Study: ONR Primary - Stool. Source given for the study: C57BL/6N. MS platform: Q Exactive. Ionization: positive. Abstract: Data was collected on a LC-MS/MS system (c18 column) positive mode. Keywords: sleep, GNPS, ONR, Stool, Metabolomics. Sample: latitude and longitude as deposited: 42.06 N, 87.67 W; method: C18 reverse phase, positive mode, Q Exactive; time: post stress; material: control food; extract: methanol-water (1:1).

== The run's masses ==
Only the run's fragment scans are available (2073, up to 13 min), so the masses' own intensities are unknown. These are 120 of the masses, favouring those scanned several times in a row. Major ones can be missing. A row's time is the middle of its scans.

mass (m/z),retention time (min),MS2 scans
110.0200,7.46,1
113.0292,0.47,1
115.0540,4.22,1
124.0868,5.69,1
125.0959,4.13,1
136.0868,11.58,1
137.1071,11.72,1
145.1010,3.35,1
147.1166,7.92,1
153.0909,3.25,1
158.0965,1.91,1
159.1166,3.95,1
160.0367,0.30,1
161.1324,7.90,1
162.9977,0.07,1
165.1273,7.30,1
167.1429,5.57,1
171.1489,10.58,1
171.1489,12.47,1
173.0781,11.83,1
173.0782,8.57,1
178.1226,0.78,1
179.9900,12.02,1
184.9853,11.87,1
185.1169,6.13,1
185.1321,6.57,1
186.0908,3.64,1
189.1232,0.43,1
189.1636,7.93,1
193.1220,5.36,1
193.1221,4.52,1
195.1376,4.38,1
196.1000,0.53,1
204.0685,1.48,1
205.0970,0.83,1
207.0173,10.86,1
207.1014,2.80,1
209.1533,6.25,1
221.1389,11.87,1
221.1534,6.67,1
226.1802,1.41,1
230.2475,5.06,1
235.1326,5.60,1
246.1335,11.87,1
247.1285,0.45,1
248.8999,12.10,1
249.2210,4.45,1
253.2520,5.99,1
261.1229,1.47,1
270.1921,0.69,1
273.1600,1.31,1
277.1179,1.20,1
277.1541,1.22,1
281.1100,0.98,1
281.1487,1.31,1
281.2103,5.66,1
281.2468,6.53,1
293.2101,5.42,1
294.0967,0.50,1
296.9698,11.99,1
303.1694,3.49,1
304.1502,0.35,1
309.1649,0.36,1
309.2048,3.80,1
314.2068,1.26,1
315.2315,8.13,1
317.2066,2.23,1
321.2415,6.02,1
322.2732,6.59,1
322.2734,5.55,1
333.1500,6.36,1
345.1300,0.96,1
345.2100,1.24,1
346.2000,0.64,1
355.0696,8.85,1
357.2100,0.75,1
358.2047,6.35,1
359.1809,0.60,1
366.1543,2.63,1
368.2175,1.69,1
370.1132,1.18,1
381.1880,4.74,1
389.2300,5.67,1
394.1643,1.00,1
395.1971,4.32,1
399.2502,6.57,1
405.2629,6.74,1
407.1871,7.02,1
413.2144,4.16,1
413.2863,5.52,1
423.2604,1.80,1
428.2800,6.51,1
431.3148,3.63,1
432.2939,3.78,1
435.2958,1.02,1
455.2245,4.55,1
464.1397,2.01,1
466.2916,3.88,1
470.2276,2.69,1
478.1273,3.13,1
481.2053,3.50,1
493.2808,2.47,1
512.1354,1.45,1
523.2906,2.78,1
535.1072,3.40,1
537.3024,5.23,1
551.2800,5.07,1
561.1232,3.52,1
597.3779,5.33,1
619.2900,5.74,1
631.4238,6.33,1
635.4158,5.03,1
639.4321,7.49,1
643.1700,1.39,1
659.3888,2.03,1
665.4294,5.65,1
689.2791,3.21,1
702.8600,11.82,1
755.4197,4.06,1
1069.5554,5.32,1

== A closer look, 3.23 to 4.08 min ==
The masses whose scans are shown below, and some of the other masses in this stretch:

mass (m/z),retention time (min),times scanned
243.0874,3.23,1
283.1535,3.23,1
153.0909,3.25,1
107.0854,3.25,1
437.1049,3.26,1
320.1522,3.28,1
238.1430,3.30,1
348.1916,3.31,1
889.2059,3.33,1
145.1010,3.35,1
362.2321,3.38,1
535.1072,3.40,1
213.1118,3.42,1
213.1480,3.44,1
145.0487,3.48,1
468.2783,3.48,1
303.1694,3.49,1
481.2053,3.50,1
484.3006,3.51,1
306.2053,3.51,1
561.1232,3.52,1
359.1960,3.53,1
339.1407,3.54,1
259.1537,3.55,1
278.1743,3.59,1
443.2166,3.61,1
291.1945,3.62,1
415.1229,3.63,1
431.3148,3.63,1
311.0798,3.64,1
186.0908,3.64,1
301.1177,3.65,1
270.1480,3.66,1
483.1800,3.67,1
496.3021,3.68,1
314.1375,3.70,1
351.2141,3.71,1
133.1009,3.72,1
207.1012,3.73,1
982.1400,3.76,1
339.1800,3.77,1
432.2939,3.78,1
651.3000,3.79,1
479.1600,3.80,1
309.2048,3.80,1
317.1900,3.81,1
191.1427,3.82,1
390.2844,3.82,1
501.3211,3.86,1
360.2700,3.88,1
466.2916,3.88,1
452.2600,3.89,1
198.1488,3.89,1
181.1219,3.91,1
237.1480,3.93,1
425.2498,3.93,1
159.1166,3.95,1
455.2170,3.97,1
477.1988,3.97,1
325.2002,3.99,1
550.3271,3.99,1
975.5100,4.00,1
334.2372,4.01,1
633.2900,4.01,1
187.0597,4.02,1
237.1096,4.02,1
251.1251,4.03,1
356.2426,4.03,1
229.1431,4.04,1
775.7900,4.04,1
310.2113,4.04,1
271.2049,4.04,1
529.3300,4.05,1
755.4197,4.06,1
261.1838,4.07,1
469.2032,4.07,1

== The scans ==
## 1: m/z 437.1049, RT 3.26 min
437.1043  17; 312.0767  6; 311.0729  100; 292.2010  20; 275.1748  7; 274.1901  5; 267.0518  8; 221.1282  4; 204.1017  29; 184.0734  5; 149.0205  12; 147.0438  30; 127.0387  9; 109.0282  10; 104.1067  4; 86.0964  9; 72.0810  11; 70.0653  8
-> C18H22NaO11+; most likely C18H22O11 as [M+Na]+. No structure assigned. Confidence 0.95.
Fragment ions: 109.0282 = C6H5O2+; 127.0387 = C6H7O3+; 147.0438 = C9H7O2+; 149.0205 = C6H6NaO3+; 311.0729 = C12H16NaO8+ (C6H6O3 lost); 437.1043 = precursor

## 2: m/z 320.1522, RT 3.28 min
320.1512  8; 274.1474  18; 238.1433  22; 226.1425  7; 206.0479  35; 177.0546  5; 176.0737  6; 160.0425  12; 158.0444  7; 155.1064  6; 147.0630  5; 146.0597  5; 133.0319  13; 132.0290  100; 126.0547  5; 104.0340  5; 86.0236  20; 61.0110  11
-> C14H26NO5S+; most likely C14H25NO5S as [M+H]+. No structure assigned. Confidence 0.90. Class: Carboxylic acids and derivatives.
Fragment ions: 61.0110 = C2H5S+; 86.0236 = C3H4NO2+; 104.0340 = C3H6NO3+; 126.0547 = C6H8NO2+ (C8H18O3S lost); 132.0290 = C4H6NO4+ (C10H20OS lost); 146.0597 = C9H8NO+; 155.1064 = C9H15O2+ (C5H11NO3S lost); 158.0444 = C6H8NO4+ (C8H18OS lost); 160.0425 = C6H10NO2S+ (C8H16O3 lost); 176.0737 = C7H14NO2S+ (C7H12O3 lost); 206.0479 = C7H12NO4S+ (C7H14O lost); 238.1433 = C13H20NO3+; 274.1474 = C13H24NO3S+ (CH2O2 lost); 320.1512 = precursor
Candidates for C14H25NO5S [M+H]+, with the chance of each: 0.17 CCCCCC(=O)CC(NC(CCSC)C(=O)O)C(=O)O (in silico); 0.83 not listed

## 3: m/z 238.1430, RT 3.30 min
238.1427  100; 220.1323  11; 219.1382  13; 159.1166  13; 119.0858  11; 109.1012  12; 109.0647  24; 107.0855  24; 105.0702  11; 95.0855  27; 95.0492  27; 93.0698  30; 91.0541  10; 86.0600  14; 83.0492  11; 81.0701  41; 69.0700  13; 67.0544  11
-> The ion is C13H20NO3+. Confidence 0.99.
Fragment ions: 67.0544 = C5H7+ (C8H13NO3 lost); 69.0700 = C5H9+ (C8H11NO3 lost); 81.0701 = C6H9+ (C7H11NO3 lost); 83.0492 = C5H7O+ (C8H13NO2 lost); 86.0600 = C4H8NO+ (C9H12O2 lost); 91.0541 = C7H7+ (C6H13NO3 lost); 93.0698 = C7H9+ (C6H11NO3 lost); 95.0492 = C6H7O+ (C7H13NO2 lost); 95.0855 = C7H11+ (C6H9NO3 lost); 105.0702 = C8H9+ (C5H11NO3 lost); 107.0855 = C8H11+ (C5H9NO3 lost); 109.0647 = C7H9O+ (C6H11NO2 lost); 109.1012 = C8H13+ (C5H7NO3 lost); 119.0858 = C9H11+ (C4H9NO3 lost); 159.1166 = C12H15+ (CH5NO3 lost); 220.1323 = C13H18NO2+ (H2O lost); 238.1427 = precursor

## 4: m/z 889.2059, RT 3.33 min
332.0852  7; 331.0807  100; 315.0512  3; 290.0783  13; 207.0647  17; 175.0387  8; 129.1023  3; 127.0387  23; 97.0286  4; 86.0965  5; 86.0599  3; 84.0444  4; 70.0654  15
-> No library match. Formula: undetermined. Fragments with one fitting formula: 127.0387 C6H7O3+, 70.0654 C4H8N+.

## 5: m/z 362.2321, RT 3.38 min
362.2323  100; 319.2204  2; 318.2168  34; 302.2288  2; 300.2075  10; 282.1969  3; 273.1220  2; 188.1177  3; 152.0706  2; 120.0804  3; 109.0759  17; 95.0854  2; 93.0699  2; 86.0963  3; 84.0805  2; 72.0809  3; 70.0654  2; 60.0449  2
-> Tentative composition C21H32NO4+. Another ion of the same compound would help confirm this.

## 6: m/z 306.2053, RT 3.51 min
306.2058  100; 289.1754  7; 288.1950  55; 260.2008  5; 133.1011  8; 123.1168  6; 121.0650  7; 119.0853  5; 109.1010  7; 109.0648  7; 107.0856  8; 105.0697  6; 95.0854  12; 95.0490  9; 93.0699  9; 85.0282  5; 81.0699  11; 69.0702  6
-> The ion is C18H28NO3+. Confidence 0.99.
Fragment ions: 69.0702 = C5H9+; 81.0699 = C6H9+; 85.0282 = C4H5O2+; 93.0699 = C7H9+; 95.0490 = C6H7O+; 95.0854 = C7H11+; 105.0697 = C8H9+; 107.0856 = C8H11+ (C10H17NO3 lost); 109.0648 = C7H9O+ (C11H19NO2 lost); 109.1010 = C8H13+ (C10H15NO3 lost); 119.0853 = C9H11+ (C9H17NO3 lost); 121.0650 = C8H9O+ (C10H19NO2 lost); 123.1168 = C9H15+ (C9H13NO3 lost); 133.1011 = C10H13+ (C8H15NO3 lost); 260.2008 = C17H26NO+ (CH2O2 lost); 288.1950 = C18H26NO2+ (H2O lost); 306.2058 = precursor

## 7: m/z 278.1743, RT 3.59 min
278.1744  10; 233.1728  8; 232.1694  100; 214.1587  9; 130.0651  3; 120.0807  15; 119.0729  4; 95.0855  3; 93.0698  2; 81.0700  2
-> C16H24NO3+; most likely C16H23NO3 as [M+H]+. No structure assigned. Confidence 0.99. Class: Carboxylic acids and derivatives.
Fragment ions: 120.0807 = C8H10N+ (C8H14O3 lost); 214.1587 = C15H20N+ (CH2O2 + H2O lost); 232.1694 = C15H22NO+ (CH2O2 lost); 278.1744 = precursor
Candidates for C16H23NO3 [M+H]+, with the chance of each: 0.18 CCCCCC(=O)CNC(Cc1ccccc1)C(=O)O (in silico); 0.82 not listed

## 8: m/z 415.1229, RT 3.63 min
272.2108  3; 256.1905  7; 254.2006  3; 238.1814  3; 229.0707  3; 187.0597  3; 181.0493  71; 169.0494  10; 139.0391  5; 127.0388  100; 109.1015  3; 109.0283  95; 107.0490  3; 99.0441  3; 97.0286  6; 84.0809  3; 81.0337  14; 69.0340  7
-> Tentative composition C18H23O11+. Confidence 0.80.
Fragment ions: 69.0340 = C4H5O+; 81.0337 = C5H5O+; 97.0286 = C5H5O2+; 109.0283 = C6H5O2+; 127.0388 = C6H7O3+; 139.0391 = C7H7O3+; 169.0494 = C8H9O4+; 181.0493 = C9H9O4+

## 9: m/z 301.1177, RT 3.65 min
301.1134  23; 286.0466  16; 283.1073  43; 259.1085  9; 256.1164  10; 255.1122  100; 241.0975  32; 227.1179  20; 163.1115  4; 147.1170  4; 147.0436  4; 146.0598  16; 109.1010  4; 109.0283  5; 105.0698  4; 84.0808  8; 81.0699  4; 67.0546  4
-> The ion is C16H17N2O4+. Confidence 1.00.
Fragment ions: 81.0699 = C6H9+; 84.0808 = C5H10N+; 109.0283 = C6H5O2+ (C10H12N2O2 lost); 146.0598 = C9H8NO+ (C7H9NO3 lost); 147.0436 = C9H7O2+ (C7H10N2O2 lost); 227.1179 = C14H15N2O+ (C2H2O3 lost); 241.0975 = C14H13N2O2+ (C2H4O2 lost); 255.1122 = C15H15N2O2+ (CH2O2 lost); 259.1085 = C14H15N2O3+ (C2H2O lost); 283.1073 = C16H15N2O3+ (H2O lost)

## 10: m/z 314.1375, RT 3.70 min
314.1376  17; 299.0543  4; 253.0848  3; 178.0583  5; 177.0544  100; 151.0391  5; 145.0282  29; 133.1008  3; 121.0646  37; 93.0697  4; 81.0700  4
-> The ion is C18H20NO4+. Confidence 1.00. Class: Phenols.
Fragment ions: 93.0697 = C7H9+; 121.0646 = C8H9O+ (C10H11NO3 lost); 145.0282 = C9H5O2+ (C9H15NO2 lost); 151.0391 = C8H7O3+ (C10H13NO lost); 177.0544 = C10H9O3+ (C8H11NO lost); 314.1376 = precursor

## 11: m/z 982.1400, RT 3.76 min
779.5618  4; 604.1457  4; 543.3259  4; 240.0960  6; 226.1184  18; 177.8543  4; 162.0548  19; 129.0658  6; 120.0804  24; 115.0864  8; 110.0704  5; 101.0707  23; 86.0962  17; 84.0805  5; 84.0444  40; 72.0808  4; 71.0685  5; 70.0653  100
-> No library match. Formula: undetermined. Fragments with one fitting formula: 129.0658 C5H9N2O2+, 120.0804 C8H10N+, 115.0864 C5H11N2O+, 101.0707 C4H9N2O+, 86.0962 C5H12N+, 84.0805 C5H10N+, 84.0444 C4H6NO+, 70.0653 C4H8N+.

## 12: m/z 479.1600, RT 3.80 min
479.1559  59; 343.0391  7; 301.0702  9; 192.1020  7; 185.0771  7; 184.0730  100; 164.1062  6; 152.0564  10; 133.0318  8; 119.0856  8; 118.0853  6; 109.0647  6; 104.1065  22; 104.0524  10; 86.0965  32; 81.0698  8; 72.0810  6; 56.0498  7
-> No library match. Formula: undetermined. Fragments with one fitting formula: 119.0856 C9H11+, 109.0647 C7H9O+, 104.1065 C5H14NO+, 86.0965 C5H12N+, 81.0698 C6H9+, 72.0810 C4H10N+, 56.0498 C3H6N+.

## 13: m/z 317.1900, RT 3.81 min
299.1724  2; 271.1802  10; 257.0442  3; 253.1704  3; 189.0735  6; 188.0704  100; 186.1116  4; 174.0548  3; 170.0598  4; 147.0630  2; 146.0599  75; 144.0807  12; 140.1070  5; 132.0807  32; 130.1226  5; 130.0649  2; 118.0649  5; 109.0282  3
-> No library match. Formula: undetermined.

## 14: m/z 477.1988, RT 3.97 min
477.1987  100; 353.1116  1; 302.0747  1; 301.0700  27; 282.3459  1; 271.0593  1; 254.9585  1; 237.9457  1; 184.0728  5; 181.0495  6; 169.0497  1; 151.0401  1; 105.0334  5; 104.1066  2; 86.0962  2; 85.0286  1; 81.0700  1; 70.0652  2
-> C25H30N2NaO6+; most likely C25H30N2O6 as [M+Na]+. No structure assigned. Confidence 0.93. Class: Cinnamic acids and derivatives. Another ion of the same compound would help confirm this.
Fragment ions: 70.0652 = C4H8N+; 81.0700 = C6H9+; 86.0962 = C5H12N+; 104.1066 = C5H14NO+; 105.0334 = C7H5O+; 181.0495 = C9H9O4+; 271.0593 = C15H11O5+; 301.0700 = C16H13O6+ (C9H17N2Na lost); 477.1987 = precursor

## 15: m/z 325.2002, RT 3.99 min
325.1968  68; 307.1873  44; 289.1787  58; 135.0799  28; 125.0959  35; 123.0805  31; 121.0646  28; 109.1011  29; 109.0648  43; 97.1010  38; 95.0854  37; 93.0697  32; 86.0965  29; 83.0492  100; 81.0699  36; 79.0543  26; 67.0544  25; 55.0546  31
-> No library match. Formula: undetermined. Mass differences fit 2 H2O to 289.1787. Fragments with one fitting formula: 125.0959 C8H13O+, 123.0805 C8H11O+, 121.0646 C8H9O+, 109.1011 C8H13+, 109.0648 C7H9O+, 97.1010 C7H13+, 95.0854 C7H11+, 93.0697 C7H9+, 86.0965 C5H12N+, 83.0492 C5H7O+, 81.0699 C6H9+, 79.0543 C6H7+, 67.0544 C5H7+, 55.0546 C4H7+.

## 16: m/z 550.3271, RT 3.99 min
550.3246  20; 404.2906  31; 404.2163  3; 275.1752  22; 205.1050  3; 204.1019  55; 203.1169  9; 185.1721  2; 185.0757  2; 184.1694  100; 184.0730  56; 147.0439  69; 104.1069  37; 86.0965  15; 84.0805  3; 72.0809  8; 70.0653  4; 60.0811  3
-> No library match. Ranked ion formulas (unconfirmed): C32H44N3O5+, score 0.33. Fragments with one fitting formula: 104.1069 C5H14NO+, 86.0965 C5H12N+, 72.0809 C4H10N+.

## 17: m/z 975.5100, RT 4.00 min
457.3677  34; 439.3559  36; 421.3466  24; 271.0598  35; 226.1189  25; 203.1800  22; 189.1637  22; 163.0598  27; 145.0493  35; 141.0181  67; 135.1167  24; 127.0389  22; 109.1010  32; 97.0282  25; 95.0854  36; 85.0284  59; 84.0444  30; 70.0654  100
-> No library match. Formula: undetermined. Fragments with one fitting formula: 141.0181 C6H5O4+, 135.1167 C10H15+, 127.0389 C6H7O3+, 109.1010 C8H13+, 97.0282 C5H5O2+, 95.0854 C7H11+, 85.0284 C4H5O2+, 84.0444 C4H6NO+, 70.0654 C4H8N+.

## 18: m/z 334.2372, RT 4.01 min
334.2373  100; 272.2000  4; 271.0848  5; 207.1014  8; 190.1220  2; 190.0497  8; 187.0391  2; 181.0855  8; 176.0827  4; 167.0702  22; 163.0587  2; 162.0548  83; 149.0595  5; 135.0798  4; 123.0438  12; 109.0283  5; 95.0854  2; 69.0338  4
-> Tentative composition C20H32NO3+. Confidence 0.82.
Fragment ions: 69.0338 = C4H5O+; 109.0283 = C6H5O2+; 123.0438 = C7H7O2+; 135.0798 = C9H11O+ (C11H21NO2 lost); 149.0595 = C9H9O2+ (C11H23NO lost); 162.0548 = C9H8NO2+ (C11H24O lost); 167.0702 = C9H11O3+ (C11H21N lost); 181.0855 = C10H13O3+ (C10H19N lost); 207.1014 = C12H15O3+ (C8H17N lost); 272.2000 = C18H26NO+ (C2H6O2 lost); 334.2373 = precursor

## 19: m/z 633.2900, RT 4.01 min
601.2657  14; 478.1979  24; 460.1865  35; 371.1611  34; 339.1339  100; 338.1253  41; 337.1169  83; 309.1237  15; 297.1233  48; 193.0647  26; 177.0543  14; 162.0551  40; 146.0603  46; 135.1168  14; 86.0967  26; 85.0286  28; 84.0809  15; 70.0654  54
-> [M+H]+ of C34H40N4O8; best candidate, uncertain: C=CC1=C(C)C(Cc2[nH]c(C3c4[nH]c(CC5NC(=O)C(C)=C5CCO)c(C)c4C(=O)C3C(=O)OC)c(CCC(=O)O)c2C)NC1=O. Confidence 0.68.
Fragment ions: 70.0654 = C4H8N+; 84.0809 = C5H10N+; 85.0286 = C4H5O2+; 86.0967 = C5H12N+; 135.1168 = C10H15+; 146.0603 = C9H8NO+; 162.0551 = C9H8NO2+; 177.0543 = C10H9O3+; 193.0647 = C14H9O+; 297.1233 = C17H17N2O3+; 309.1237 = C18H17N2O3+; 337.1169 = C19H17N2O4+; 338.1253 = C19H18N2O4+•; 339.1339 = C19H19N2O4+; 371.1611 = C20H23N2O5+; 460.1865 = C26H26N3O5+ (C8H15NO3 lost); 478.1979 = C26H28N3O6+ (C8H13NO2 lost); 601.2657 = C33H37N4O7+ (CH4O lost)
Candidates for C34H40N4O8 [M+H]+, with the chance of each: 0.68 C=CC1=C(C)C(Cc2[nH]c(C3c4[nH]c(CC5NC(=O)C(C)=C5CCO)c(C)c4C(=O)C3C(=O)OC)c(CCC(=O)O)c2C)NC1=O; 0.32 not listed

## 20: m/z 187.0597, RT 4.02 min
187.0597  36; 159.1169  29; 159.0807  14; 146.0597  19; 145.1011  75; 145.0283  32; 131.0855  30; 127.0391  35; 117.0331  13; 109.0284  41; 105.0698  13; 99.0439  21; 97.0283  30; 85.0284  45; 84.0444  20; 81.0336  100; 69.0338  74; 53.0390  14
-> Tentative composition C8H11O5+. Confidence 0.78.
Fragment ions: 53.0390 = C4H5+ (C4H6O5 lost); 69.0338 = C4H5O+ (C4H6O4 lost); 81.0336 = C5H5O+ (C3H6O4 lost); 85.0284 = C4H5O2+ (C4H6O3 lost); 97.0283 = C5H5O2+ (C3H6O3 lost); 99.0439 = C5H7O2+ (C3H4O3 lost); 109.0284 = C6H5O2+ (C2H6O3 lost); 127.0391 = C6H7O3+ (C2H4O2 lost); 187.0597 = precursor
Candidates for C8H12O6 [M+H-H2O]+, with the chance of each: 0.16 CC(=O)OC1C2OCC(O2)C(O)C1O; 0.16 CC(=O)OC1C(O)C2COC(O2)C1O; 0.68 not listed

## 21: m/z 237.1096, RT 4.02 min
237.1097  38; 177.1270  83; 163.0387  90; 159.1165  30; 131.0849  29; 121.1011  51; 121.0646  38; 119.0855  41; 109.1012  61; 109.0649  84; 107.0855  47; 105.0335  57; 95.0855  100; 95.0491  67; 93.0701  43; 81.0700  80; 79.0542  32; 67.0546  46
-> Tentative composition C11H18NaO4+. Confidence 0.52.
Fragment ions: 67.0546 = C5H7+ (C6H11NaO4 lost); 79.0542 = C6H7+ (C5H11NaO4 lost); 81.0700 = C6H9+ (C5H9NaO4 lost); 93.0701 = C7H9+ (C4H9NaO4 lost); 95.0491 = C6H7O+ (C5H11NaO3 lost); 95.0855 = C7H11+ (C4H7NaO4 lost); 105.0335 = C7H5O+; 107.0855 = C8H11+ (C3H7NaO4 lost); 109.0649 = C7H9O+ (C4H9NaO3 lost); 109.1012 = C8H13+ (C3H5NaO4 lost); 119.0855 = C9H11+; 121.0646 = C8H9O+; 121.1011 = C9H13+ (C2H5NaO4 lost); 131.0849 = C10H11+; 237.1097 = precursor

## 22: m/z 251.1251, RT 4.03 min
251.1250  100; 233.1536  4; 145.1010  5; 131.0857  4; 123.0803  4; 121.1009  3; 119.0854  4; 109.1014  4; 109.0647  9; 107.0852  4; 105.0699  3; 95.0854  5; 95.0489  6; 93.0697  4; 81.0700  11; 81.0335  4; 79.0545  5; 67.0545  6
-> C12H20NaO4+; most likely C12H20O4 as [M+Na]+. No structure assigned. Confidence 0.75.
Fragment ions: 67.0545 = C5H7+ (C7H13NaO4 lost); 79.0545 = C6H7+ (C6H13NaO4 lost); 81.0335 = C5H5O+ (C7H15NaO3 lost); 81.0700 = C6H9+ (C6H11NaO4 lost); 93.0697 = C7H9+ (C5H11NaO4 lost); 95.0489 = C6H7O+ (C6H13NaO3 lost); 95.0854 = C7H11+ (C5H9NaO4 lost); 105.0699 = C8H9+; 107.0852 = C8H11+ (C4H9NaO4 lost); 109.0647 = C7H9O+ (C5H11NaO3 lost); 109.1014 = C8H13+ (C4H7NaO4 lost); 119.0854 = C9H11+; 121.1009 = C9H13+ (C3H7NaO4 lost); 123.0803 = C8H11O+ (C4H9NaO3 lost); 131.0857 = C10H11+; 145.1010 = C11H13+; 251.1250 = precursor

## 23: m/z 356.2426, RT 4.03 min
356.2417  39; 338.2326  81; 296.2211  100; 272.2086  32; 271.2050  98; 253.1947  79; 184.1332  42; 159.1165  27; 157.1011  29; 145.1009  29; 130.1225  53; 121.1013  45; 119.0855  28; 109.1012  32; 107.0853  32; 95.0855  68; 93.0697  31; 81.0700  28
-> Tentative composition C19H34NO5+. Confidence 0.70.
Fragment ions: 81.0700 = C6H9+; 93.0697 = C7H9+; 95.0855 = C7H11+; 107.0853 = C8H11+; 109.1012 = C8H13+; 119.0855 = C9H11+; 121.1013 = C9H13+; 130.1225 = C7H16NO+; 145.1009 = C11H13+; 157.1011 = C12H13+; 159.1165 = C12H15+; 184.1332 = C10H18NO2+ (C9H16O3 lost); 296.2211 = C17H30NO3+ (C2H4O2 lost); 338.2326 = C19H32NO4+ (H2O lost); 356.2417 = precursor

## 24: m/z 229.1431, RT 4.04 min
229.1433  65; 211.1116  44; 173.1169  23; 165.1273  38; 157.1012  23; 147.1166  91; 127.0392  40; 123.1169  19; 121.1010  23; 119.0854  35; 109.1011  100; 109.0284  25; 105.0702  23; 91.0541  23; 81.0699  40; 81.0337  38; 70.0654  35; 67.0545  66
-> Appears at about the same time as scan 22, and together they fit one molecule, C12H20O4, as [M+Na]+ there and [M+H]+ here. Going by this scan only: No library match. Formula: undetermined. Mass differences fit CH2O2 + H2O to 165.1273. Fragments with one fitting formula: 173.1169 C9H17O3+, 165.1273 C11H17O+, 127.0392 C6H7O3+, 123.1169 C9H15+, 121.1010 C9H13+, 109.1011 C8H13+, 81.0699 C6H9+, 81.0337 C5H5O+, 70.0654 C4H8N+, 67.0545 C5H7+.

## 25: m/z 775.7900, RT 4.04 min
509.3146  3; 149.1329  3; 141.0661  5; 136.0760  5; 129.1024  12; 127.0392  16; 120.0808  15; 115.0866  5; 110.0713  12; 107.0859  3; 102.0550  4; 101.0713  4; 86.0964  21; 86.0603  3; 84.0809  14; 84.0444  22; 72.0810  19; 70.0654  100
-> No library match. Formula: undetermined. Fragments with one fitting formula: 129.1024 C6H13N2O+, 127.0392 C6H7O3+, 120.0808 C8H10N+, 115.0866 C5H11N2O+, 110.0713 C5H8N3+, 86.0964 C5H12N+, 84.0809 C5H10N+, 84.0444 C4H6NO+, 72.0810 C4H10N+, 70.0654 C4H8N+.

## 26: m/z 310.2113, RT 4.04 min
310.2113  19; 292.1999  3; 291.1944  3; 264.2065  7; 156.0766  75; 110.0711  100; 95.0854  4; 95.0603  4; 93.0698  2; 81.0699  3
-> Neutral formula C16H27N3O3 ([M+H]+); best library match C10:0 N-Acyl Histidine, SMILES CCCCCCCCCC(=O)NC(Cc1c[nH]cn1)C(=O)O. Could also be His-C10:0 (CCCCCCCCCC(=O)NC(Cc1ncc[nH]1)C(=O)O).
Fragment ions: 81.0699 = C6H9+; 95.0603 = C5H7N2+; 95.0854 = C7H11+; 110.0711 = C5H8N3+; 156.0766 = C6H10N3O2+ (C10H18O lost); 264.2065 = C15H26N3O+ (CH2O2 lost); 310.2113 = precursor

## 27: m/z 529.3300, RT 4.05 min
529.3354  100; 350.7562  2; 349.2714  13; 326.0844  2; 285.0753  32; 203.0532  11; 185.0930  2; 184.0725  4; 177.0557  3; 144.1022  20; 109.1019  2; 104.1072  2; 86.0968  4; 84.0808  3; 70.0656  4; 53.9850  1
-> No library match. Formula: undetermined. Fragments with one fitting formula: 144.1022 C7H14NO2+, 104.1072 C5H14NO+, 86.0968 C5H12N+, 84.0808 C5H10N+, 70.0656 C4H8N+.

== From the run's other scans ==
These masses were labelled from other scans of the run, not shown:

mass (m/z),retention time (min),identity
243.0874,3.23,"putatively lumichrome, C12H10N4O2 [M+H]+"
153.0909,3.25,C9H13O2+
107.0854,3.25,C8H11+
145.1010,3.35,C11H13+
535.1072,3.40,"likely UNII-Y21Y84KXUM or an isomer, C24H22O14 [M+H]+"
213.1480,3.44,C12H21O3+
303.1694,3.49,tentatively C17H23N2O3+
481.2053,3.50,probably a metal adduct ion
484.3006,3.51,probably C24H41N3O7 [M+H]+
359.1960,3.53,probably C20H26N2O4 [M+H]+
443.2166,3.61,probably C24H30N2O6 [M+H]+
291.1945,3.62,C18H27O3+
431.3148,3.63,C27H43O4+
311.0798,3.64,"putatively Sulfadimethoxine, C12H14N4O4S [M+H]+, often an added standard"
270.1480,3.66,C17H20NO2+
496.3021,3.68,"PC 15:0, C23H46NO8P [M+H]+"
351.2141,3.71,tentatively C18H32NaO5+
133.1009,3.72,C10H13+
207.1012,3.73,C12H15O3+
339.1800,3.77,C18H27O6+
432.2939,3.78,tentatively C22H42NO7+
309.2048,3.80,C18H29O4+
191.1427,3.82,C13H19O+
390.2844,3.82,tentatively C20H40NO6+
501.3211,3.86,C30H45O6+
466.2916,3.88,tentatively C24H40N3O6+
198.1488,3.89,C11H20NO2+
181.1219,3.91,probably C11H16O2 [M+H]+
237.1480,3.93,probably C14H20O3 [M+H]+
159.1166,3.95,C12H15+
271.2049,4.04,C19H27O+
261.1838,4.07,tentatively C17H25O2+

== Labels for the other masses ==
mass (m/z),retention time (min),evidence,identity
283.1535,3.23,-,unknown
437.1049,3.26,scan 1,probably C18H22O11 [M+Na]+
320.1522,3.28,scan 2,probably C14H25NO5S [M+H]+
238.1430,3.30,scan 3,C13H20NO3+
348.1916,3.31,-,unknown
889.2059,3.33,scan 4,unknown
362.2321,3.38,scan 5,tentatively C21H32NO4+
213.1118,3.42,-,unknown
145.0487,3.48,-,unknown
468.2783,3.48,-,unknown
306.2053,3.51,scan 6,C18H28NO3+
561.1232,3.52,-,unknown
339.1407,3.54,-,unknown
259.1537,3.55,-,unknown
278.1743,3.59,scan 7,probably C16H23NO3 [M+H]+
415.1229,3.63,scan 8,tentatively C18H23O11+
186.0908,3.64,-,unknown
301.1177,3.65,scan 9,C16H17N2O4+
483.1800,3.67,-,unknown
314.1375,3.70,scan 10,C18H20NO4+
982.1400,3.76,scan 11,unknown
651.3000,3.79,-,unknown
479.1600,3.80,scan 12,unknown
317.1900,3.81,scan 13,unknown
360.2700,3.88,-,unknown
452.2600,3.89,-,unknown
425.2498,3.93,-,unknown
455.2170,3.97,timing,probably [M+H]+ of the molecule that gives 477.1988 (C25H30N2O6)
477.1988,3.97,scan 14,probably C25H30N2O6 [M+Na]+
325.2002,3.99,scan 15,unknown
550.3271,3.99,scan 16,unknown
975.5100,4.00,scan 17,unknown
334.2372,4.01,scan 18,tentatively C20H32NO3+
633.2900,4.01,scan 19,"tentatively C=CC1=C(C)C(Cc2[nH]c(C3c4[nH]c(CC5NC(=O)C(C)=C5CCO)c(C)c4C(=O)C3C(=O)OC)c(CCC(=O)O)c2C)NC1=O, C34H40N4O8 [M+H]+"
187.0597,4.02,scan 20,tentatively C8H11O5+
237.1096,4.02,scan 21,tentatively C11H18NaO4+
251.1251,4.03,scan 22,probably C12H20O4 [M+Na]+
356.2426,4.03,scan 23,tentatively C19H34NO5+
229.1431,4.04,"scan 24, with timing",probably [M+H]+ of the molecule that gives 251.1251 (C12H20O4)
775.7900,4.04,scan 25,unknown
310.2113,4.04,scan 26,"putatively C10:0 N-Acyl Histidine or an isomer, C16H27N3O3 [M+H]+"
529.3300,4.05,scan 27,unknown
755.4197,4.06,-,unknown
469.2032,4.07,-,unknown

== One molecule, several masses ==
- At 3.97 min, 2 masses probably come from one molecule, C25H30N2O6: 477.1988 [M+Na]+ and 455.2170 [M+H]+.
- At 4.03 min, 2 masses probably come from one molecule, C12H20O4: 251.1251 [M+Na]+ and 229.1431 [M+H]+.